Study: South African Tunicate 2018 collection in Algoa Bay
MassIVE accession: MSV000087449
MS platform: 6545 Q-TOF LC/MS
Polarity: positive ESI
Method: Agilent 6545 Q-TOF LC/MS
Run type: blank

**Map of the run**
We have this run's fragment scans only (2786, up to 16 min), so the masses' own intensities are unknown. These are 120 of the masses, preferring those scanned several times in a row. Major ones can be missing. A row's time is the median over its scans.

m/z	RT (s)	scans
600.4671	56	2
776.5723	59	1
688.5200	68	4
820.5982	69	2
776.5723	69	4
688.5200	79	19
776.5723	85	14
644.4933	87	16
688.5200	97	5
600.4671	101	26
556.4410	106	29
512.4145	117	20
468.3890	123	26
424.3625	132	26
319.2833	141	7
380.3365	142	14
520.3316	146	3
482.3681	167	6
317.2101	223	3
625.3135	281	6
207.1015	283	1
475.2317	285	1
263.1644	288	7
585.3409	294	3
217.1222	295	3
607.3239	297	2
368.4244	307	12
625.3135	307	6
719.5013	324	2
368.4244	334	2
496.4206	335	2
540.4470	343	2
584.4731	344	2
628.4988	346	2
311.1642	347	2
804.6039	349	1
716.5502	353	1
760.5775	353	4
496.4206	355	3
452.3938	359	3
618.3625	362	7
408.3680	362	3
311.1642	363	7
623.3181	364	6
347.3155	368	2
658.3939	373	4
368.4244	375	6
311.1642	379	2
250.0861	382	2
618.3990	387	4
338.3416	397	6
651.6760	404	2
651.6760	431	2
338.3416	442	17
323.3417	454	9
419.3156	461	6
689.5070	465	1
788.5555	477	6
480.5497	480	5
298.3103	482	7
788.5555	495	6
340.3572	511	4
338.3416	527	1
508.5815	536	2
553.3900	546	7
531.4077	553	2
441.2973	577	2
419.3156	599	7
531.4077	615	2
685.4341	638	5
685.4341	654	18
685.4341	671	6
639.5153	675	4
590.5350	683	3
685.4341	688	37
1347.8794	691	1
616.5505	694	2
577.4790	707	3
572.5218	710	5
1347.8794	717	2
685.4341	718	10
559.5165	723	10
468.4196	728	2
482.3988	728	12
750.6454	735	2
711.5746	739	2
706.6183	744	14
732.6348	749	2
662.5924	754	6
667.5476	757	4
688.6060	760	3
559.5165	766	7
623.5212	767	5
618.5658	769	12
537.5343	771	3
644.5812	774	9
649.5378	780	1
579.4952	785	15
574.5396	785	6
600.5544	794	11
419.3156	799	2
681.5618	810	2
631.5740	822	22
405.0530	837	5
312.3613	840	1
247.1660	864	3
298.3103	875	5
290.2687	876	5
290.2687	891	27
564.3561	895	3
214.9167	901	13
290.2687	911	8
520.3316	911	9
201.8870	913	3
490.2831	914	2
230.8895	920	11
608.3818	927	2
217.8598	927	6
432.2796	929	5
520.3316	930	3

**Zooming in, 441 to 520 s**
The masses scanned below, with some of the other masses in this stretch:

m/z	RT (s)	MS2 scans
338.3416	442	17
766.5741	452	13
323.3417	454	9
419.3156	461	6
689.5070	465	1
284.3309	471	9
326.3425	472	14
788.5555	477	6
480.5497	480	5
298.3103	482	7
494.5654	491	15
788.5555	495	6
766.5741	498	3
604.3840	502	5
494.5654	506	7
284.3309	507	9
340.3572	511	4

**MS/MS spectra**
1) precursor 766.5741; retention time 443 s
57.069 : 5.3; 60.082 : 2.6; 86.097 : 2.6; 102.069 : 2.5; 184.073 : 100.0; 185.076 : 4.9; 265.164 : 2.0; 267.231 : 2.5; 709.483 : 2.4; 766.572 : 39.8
Level 3: PC O-36:5 | C44H80NO7P | [M+H]+.
Peak assignments:
- m/z 57.069 C4H9+
- m/z 184.073 C5H15NO4P+
- m/z 766.572 precursor

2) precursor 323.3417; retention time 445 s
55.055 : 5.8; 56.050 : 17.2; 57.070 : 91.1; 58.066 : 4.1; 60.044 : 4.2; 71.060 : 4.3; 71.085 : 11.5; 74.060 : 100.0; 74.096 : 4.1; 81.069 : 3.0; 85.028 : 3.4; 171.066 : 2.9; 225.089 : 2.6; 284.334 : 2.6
Fragments with one fitting formula: 74.060 C3H8NO+, 71.085 C5H11+, 57.070 C4H9+, 56.050 C3H6N+, 55.055 C4H7+.

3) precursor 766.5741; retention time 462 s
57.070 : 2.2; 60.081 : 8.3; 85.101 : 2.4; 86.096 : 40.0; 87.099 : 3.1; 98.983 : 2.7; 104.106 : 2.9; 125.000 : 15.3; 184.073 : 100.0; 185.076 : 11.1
Level 3: PC O-36:5 | C44H80NO7P | [M+H]+.
Peak assignments:
- m/z 60.081 C3H10N+
- m/z 86.096 C5H12N+
- m/z 125.000 C2H6O4P+
- m/z 184.073 C5H15NO4P+

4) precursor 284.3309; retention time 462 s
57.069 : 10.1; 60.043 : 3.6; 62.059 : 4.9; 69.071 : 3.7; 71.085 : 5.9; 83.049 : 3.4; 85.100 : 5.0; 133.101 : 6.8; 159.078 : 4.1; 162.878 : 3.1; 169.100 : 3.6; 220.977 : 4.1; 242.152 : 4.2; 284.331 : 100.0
Tentative composition C19H42N+.

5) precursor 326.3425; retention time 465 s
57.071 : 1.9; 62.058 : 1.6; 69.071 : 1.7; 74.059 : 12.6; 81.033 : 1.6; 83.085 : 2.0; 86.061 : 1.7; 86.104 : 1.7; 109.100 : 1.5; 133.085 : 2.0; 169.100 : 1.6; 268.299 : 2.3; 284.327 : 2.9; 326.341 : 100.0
The ion is C21H44NO+. This scan alone may not settle the call. Estimated probability 0.97.
Peak assignments:
- m/z 57.071 C4H9+
- m/z 69.071 C5H9+
- m/z 74.059 C3H8NO+
- m/z 83.085 C6H11+
- m/z 86.061 C4H8NO+
- m/z 268.299 C18H38N+ loss of C3H6O
- m/z 326.341 precursor

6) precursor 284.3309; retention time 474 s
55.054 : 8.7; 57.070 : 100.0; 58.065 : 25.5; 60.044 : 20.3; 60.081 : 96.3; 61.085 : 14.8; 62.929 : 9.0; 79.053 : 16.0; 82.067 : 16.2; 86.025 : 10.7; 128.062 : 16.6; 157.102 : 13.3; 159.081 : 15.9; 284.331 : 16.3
The ion is C19H42N+. Estimated probability 1.00. Likely class: Organonitrogen compounds.
Peak assignments:
- m/z 55.054 C4H7+
- m/z 57.070 C4H9+
- m/z 58.065 C3H8N+
- m/z 60.081 C3H10N+
- m/z 284.331 precursor

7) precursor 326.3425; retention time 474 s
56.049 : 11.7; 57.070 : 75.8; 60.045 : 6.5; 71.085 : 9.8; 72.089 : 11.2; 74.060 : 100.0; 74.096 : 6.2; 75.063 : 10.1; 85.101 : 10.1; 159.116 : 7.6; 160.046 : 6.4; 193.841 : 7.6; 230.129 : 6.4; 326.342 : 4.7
The ion is C21H44NO+. Estimated probability 1.00.
Peak assignments:
- m/z 56.049 C3H6N+
- m/z 57.070 C4H9+
- m/z 60.045 C2H6NO+
- m/z 71.085 C5H11+
- m/z 74.060 C3H8NO+
- m/z 74.096 C4H12N+
- m/z 85.101 C6H13+
- m/z 326.342 precursor

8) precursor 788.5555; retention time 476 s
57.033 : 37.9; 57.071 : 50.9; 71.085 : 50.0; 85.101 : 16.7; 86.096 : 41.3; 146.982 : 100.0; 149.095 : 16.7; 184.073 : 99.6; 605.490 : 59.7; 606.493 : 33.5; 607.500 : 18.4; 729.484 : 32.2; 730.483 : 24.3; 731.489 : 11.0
The ion is C44H80NNaO7P+. Estimated probability 0.91. Likely class: Glycerophospholipids.
Peak assignments:
- m/z 57.033 C3H5O+
- m/z 57.071 C4H9+
- m/z 71.085 C5H11+
- m/z 85.101 C6H13+
- m/z 86.096 C5H12N+
- m/z 146.982 C2H5NaO4P+
- m/z 729.484 C41H71NaO7P+ loss of C3H9N

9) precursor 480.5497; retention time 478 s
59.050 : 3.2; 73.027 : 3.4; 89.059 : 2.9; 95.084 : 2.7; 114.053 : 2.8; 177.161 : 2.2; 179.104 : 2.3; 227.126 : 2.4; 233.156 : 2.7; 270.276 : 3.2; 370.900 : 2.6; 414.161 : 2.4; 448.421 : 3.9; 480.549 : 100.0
Tentative composition C33H70N+. This scan alone may not settle the call.

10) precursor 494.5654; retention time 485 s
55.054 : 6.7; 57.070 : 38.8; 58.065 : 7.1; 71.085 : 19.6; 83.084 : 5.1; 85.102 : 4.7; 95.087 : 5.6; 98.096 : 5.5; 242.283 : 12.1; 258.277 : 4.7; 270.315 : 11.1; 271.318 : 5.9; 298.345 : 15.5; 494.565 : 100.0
The ion is C34H72N+. Estimated probability 0.94. Likely class: Organonitrogen compounds.
Peak assignments:
- m/z 55.054 C4H7+
- m/z 57.070 C4H9+
- m/z 58.065 C3H8N+
- m/z 71.085 C5H11+
- m/z 85.102 C6H13+
- m/z 242.283 C16H36N+
- m/z 270.315 C18H40N+
- m/z 298.345 C20H44N+
- m/z 494.565 precursor

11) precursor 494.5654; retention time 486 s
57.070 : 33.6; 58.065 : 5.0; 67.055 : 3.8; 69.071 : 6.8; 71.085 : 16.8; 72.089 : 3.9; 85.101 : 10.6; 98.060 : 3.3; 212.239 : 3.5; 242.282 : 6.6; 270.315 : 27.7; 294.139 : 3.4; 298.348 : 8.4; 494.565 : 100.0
The ion is C34H72N+. Estimated probability 0.94. Likely class: Organonitrogen compounds.
Peak assignments:
- m/z 57.070 C4H9+
- m/z 58.065 C3H8N+
- m/z 69.071 C5H9+
- m/z 71.085 C5H11+
- m/z 85.101 C6H13+
- m/z 270.315 C18H40N+
- m/z 298.348 C20H44N+
- m/z 494.565 precursor

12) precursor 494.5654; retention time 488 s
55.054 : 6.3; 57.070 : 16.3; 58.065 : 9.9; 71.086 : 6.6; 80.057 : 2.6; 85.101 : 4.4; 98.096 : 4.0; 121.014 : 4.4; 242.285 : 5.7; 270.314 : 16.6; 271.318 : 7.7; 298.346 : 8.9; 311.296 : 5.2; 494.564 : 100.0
The ion is C34H72N+. Estimated probability 0.93. Likely class: Organonitrogen compounds.
Peak assignments:
- m/z 55.054 C4H7+
- m/z 57.070 C4H9+
- m/z 58.065 C3H8N+
- m/z 71.086 C5H11+
- m/z 85.101 C6H13+
- m/z 242.285 C16H36N+
- m/z 270.314 C18H40N+
- m/z 298.346 C20H44N+
- m/z 494.564 precursor

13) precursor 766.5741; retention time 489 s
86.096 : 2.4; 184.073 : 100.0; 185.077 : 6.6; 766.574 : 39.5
ether phosphatidylcholine; PC O-36:5; C44H80NO7P; [M+H]+.
Peak assignments:
- m/z 184.073 C5H15NO4P+
- m/z 766.574 precursor

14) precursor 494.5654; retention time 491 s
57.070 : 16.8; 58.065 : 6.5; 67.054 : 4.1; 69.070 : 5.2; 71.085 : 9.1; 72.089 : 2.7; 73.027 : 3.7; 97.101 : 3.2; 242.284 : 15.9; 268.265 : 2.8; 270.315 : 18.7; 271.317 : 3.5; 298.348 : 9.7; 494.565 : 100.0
The ion is C34H72N+. Estimated probability 0.93. Likely class: Organonitrogen compounds.
Peak assignments:
- m/z 57.070 C4H9+
- m/z 58.065 C3H8N+
- m/z 69.070 C5H9+
- m/z 71.085 C5H11+
- m/z 97.101 C7H13+
- m/z 242.284 C16H36N+
- m/z 270.315 C18H40N+
- m/z 298.348 C20H44N+
- m/z 494.565 precursor

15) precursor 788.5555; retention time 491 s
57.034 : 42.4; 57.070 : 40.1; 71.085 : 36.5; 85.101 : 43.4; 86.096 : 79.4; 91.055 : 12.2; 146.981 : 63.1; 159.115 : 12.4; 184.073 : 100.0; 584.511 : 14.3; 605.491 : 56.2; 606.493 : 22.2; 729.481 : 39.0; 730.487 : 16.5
The ion is C44H80NNaO7P+. Estimated probability 0.91.
Peak assignments:
- m/z 57.034 C3H5O+
- m/z 57.070 C4H9+
- m/z 71.085 C5H11+
- m/z 85.101 C6H13+
- m/z 86.096 C5H12N+
- m/z 91.055 C7H7+
- m/z 146.981 C2H5NaO4P+
- m/z 584.511 C33H72NNaO3P+
- m/z 729.481 C41H71NaO7P+ loss of C3H9N

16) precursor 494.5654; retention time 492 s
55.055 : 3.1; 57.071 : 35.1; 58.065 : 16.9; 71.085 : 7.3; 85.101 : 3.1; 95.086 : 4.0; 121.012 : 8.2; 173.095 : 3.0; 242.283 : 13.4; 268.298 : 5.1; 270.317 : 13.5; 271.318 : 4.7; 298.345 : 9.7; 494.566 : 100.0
The ion is C34H72N+. Estimated probability 0.99. Likely class: Organonitrogen compounds.
Peak assignments:
- m/z 57.071 C4H9+
- m/z 58.065 C3H8N+
- m/z 71.085 C5H11+
- m/z 85.101 C6H13+
- m/z 242.283 C16H36N+
- m/z 268.298 C18H38N+
- m/z 270.317 C18H40N+
- m/z 494.566 precursor

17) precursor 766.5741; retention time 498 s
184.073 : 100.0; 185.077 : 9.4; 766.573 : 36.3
ether phosphatidylcholine; PC O-36:5; C44H80NO7P; [M+H]+.
Peak assignments:
- m/z 184.073 C5H15NO4P+
- m/z 766.573 precursor

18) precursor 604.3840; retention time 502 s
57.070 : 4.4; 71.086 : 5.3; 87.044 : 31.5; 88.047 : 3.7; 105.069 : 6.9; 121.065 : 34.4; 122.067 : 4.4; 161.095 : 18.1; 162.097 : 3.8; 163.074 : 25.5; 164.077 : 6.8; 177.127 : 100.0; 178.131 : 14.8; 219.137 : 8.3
[M+NH4]+ of C34H50O8, probably Cc1cc(CCC(=O)OCCOCCOCCOC(=O)CCc2cc(C)c(O)c(C(C)(C)C)c2)cc(C(C)(C)C)c1O. Estimated probability 0.71. Likely class: Benzene and substituted derivatives.
Structure candidates for C34H50O8 [M+NH4]+, most likely first:
- 0.71 Cc1cc(CCC(=O)OCCOCCOCCOC(=O)CCc2cc(C)c(O)c(C(C)(C)C)c2)cc(C(C)(C)C)c1O
- 0.03 Cc1cc(CCC(=O)OCCOCCOCCOC(=O)CCc2cc(C)c(O)c(C(C)(C)C)c2)cc(CC(C)C)c1O
- 0.26 something else
Peak assignments:
- m/z 57.070 C4H9+ (piece *C(C)(C)C)
- m/z 71.086 C5H11+
- m/z 87.044 C4H7O2+
- m/z 121.065 C8H9O+
- m/z 163.074 C10H11O2+
- m/z 177.127 C12H17O+ (piece *Cc1cc(C)c(O)c(C(C)(C)C)c1)
- m/z 219.137 C14H19O2+ (piece *C(=O)CCc1cc(C)c(O)c(C(C)(C)C)c1)

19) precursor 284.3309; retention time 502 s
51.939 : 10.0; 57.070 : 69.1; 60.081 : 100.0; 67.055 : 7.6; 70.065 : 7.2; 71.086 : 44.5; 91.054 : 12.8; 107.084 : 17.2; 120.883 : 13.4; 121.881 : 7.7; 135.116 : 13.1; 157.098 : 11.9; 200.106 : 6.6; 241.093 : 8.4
The ion is C19H42N+. Estimated probability 1.00.
Peak assignments:
- m/z 57.070 C4H9+
- m/z 60.081 C3H10N+
- m/z 71.086 C5H11+

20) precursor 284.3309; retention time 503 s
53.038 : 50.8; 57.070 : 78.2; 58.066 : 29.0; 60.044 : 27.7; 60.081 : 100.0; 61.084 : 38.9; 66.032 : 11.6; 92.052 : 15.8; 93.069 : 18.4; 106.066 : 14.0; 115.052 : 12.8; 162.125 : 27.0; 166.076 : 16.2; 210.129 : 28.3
The ion is C19H42N+.

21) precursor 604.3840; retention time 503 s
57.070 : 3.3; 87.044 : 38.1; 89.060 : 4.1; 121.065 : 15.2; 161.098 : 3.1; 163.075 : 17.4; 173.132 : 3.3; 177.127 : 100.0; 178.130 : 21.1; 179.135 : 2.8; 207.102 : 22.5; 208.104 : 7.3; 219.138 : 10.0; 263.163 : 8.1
[M+NH4]+ of C34H50O8, probably Cc1cc(CCC(=O)OCCOCCOCCOC(=O)CCc2cc(C)c(O)c(C(C)(C)C)c2)cc(C(C)(C)C)c1O. Estimated probability 0.83. Likely class: Benzene and substituted derivatives.
Structure candidates for C34H50O8 [M+NH4]+, most likely first:
- 0.83 Cc1cc(CCC(=O)OCCOCCOCCOC(=O)CCc2cc(C)c(O)c(C(C)(C)C)c2)cc(C(C)(C)C)c1O
- 0.17 something else
Peak assignments:
- m/z 87.044 C4H7O2+
- m/z 121.065 C8H9O+
- m/z 163.075 C10H11O2+
- m/z 177.127 C12H17O+ (piece *Cc1cc(C)c(O)c(C(C)(C)C)c1)
- m/z 207.102 C12H15O3+
- m/z 219.138 C14H19O2+ (piece *C(=O)CCc1cc(C)c(O)c(C(C)(C)C)c1)
- m/z 263.163 C16H23O3+ (piece *CCOC(=O)CCc1cc(C)c(O)c(C(C)(C)C)c1)

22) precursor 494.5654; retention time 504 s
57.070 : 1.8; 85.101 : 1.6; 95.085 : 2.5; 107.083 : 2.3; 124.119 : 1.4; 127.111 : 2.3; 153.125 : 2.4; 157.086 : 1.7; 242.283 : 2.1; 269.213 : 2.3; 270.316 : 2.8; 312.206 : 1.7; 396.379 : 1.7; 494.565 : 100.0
Tentative composition C34H72N+.

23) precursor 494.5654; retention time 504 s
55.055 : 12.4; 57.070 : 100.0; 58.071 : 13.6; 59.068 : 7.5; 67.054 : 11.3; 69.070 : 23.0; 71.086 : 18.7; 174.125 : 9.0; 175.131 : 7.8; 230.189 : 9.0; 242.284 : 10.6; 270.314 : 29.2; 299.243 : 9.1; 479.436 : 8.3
Tentative composition C34H72N+. Estimated probability 0.87. Likely class: Organonitrogen compounds.
Peak assignments:
- m/z 55.055 C4H7+
- m/z 57.070 C4H9+
- m/z 69.070 C5H9+
- m/z 71.086 C5H11+
- m/z 242.284 C16H36N+
- m/z 270.314 C18H40N+

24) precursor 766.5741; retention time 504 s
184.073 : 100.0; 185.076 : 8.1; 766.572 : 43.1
The ion is C44H81NO7P+. Estimated probability 0.98. Likely class: Glycerophospholipids.
Peak assignments:
- m/z 184.073 C5H15NO4P+
- m/z 766.572 precursor

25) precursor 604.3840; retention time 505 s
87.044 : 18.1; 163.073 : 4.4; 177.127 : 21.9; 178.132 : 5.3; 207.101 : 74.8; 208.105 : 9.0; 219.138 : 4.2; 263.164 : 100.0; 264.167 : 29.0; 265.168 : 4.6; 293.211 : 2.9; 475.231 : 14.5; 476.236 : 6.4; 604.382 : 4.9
[M+NH4]+ of C34H50O8, probably Cc1cc(CCC(=O)OCCOCCOCCOC(=O)CCc2cc(C)c(O)c(C(C)(C)C)c2)cc(C(C)(C)C)c1O. Estimated probability 0.73. Likely class: Benzene and substituted derivatives.
Structure candidates for C34H50O8 [M+NH4]+, most likely first:
- 0.73 Cc1cc(CCC(=O)OCCOCCOCCOC(=O)CCc2cc(C)c(O)c(C(C)(C)C)c2)cc(C(C)(C)C)c1O
- 0.05 Cc1cc(O)c(C(C)(C)C)cc1CCC(=O)OCCOCCOCCOC(=O)CCc1cc(C(C)(C)C)c(O)cc1C
- 0.22 something else
Peak assignments:
- m/z 87.044 C4H7O2+
- m/z 177.127 C12H17O+ (piece *Cc1cc(C)c(O)c(C(C)(C)C)c1)
- m/z 207.101 C12H15O3+
- m/z 219.138 C14H19O2+ (piece *C(=O)CCc1cc(C)c(O)c(C(C)(C)C)c1)
- m/z 263.164 C16H23O3+ (piece *CCOC(=O)CCc1cc(C)c(O)c(C(C)(C)C)c1)
- m/z 475.231 C26H35O8+
- m/z 604.382 precursor

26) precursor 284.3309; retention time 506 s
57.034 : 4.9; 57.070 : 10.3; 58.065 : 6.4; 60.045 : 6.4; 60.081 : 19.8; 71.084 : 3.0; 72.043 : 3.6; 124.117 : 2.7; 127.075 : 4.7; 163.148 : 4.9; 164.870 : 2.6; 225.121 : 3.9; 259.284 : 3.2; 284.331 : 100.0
The ion is C19H42N+.

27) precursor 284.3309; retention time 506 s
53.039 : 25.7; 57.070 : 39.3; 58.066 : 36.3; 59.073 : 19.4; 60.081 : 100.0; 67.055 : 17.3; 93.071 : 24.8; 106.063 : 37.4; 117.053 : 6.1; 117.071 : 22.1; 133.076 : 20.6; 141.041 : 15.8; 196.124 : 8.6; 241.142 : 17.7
The ion is C19H42N+. Estimated probability 0.98. Likely class: Organonitrogen compounds.
Peak assignments:
- m/z 57.070 C4H9+
- m/z 58.066 C3H8N+
- m/z 60.081 C3H10N+

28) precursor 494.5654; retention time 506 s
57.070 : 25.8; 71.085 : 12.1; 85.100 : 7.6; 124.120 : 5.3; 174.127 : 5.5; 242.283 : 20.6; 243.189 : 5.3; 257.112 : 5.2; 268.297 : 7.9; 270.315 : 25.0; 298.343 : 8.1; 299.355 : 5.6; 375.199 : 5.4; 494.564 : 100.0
The ion is C34H72N+.

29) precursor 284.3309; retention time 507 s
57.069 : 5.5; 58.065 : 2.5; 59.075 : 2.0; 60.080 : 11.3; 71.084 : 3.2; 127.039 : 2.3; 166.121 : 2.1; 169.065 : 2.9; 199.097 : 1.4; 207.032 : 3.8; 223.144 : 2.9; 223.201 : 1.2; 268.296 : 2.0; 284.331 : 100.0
The ion is C19H42N+.

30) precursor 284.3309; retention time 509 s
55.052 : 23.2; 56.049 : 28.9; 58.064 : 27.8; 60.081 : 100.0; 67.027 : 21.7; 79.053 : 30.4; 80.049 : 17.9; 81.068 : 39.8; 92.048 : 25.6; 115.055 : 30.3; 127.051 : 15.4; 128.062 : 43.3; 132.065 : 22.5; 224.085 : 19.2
The ion is C19H42N+.

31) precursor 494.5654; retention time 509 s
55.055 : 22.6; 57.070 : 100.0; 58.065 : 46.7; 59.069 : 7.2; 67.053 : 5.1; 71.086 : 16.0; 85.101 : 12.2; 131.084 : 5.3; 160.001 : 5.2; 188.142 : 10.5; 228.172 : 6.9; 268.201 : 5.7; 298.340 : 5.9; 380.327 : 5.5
Tentative composition C34H72N+. Estimated probability 0.87. Likely class: Organonitrogen compounds.
Peak assignments:
- m/z 55.055 C4H7+
- m/z 57.070 C4H9+
- m/z 58.065 C3H8N+
- m/z 71.086 C5H11+
- m/z 85.101 C6H13+

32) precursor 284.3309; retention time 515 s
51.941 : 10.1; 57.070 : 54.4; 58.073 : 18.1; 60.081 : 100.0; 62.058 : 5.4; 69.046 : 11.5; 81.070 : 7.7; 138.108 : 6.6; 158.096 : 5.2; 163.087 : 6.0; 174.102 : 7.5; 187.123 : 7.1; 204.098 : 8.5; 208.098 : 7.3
The ion is C19H42N+. Estimated probability 0.97. Likely class: Organonitrogen compounds.
Peak assignments:
- m/z 57.070 C4H9+
- m/z 60.081 C3H10N+

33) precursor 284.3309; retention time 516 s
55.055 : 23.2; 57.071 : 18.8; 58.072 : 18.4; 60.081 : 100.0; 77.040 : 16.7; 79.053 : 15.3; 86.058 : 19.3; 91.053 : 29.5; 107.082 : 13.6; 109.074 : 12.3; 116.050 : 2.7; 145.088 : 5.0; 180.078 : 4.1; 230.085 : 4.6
The ion is C19H42N+. This scan alone may not settle the call.

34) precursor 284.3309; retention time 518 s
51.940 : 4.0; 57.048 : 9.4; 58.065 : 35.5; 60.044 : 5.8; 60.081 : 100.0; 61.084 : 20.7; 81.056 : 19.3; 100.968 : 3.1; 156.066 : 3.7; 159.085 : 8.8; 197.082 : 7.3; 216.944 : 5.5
The ion is C19H42N+. Estimated probability 0.95. Likely class: Organonitrogen compounds. This scan alone may not settle the call.
Peak assignments:
- m/z 58.065 C3H8N+
- m/z 60.081 C3H10N+

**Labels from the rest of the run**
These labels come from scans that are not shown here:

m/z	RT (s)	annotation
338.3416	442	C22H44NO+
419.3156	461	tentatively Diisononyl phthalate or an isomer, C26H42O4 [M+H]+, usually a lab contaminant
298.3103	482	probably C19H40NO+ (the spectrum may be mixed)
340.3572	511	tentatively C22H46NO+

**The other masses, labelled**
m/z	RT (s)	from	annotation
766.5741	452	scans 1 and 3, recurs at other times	PC O-36:5, C44H80NO7P [M+H]+ (perhaps background, or a peak's tail)
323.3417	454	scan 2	not assigned
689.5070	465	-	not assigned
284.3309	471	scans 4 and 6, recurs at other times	tentatively C19H42N+ (perhaps background, or a peak's tail)
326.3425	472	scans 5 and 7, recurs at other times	probably C21H44NO+ (perhaps background, or a peak's tail)
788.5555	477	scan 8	C44H80NNaO7P+
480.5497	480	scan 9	tentatively C33H70N+
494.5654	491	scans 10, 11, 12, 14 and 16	C34H72N+
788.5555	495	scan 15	C44H80NNaO7P+
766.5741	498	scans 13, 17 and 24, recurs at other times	PC O-36:5, C44H80NO7P [M+H]+ (perhaps background, or a peak's tail)
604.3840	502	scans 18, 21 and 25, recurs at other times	likely Cc1cc(CCC(=O)OCCOCCOCCOC(=O)CCc2cc(C)c(O)c(C(C)(C)C)c2)cc(C(C)(C)C)c1O, C34H50O8 [M+NH4]+, usually a lab contaminant (perhaps background, or a peak's tail)
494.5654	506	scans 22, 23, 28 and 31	tentatively C34H72N+
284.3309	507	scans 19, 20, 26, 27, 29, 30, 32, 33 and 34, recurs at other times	C19H42N+ (perhaps background, or a peak's tail)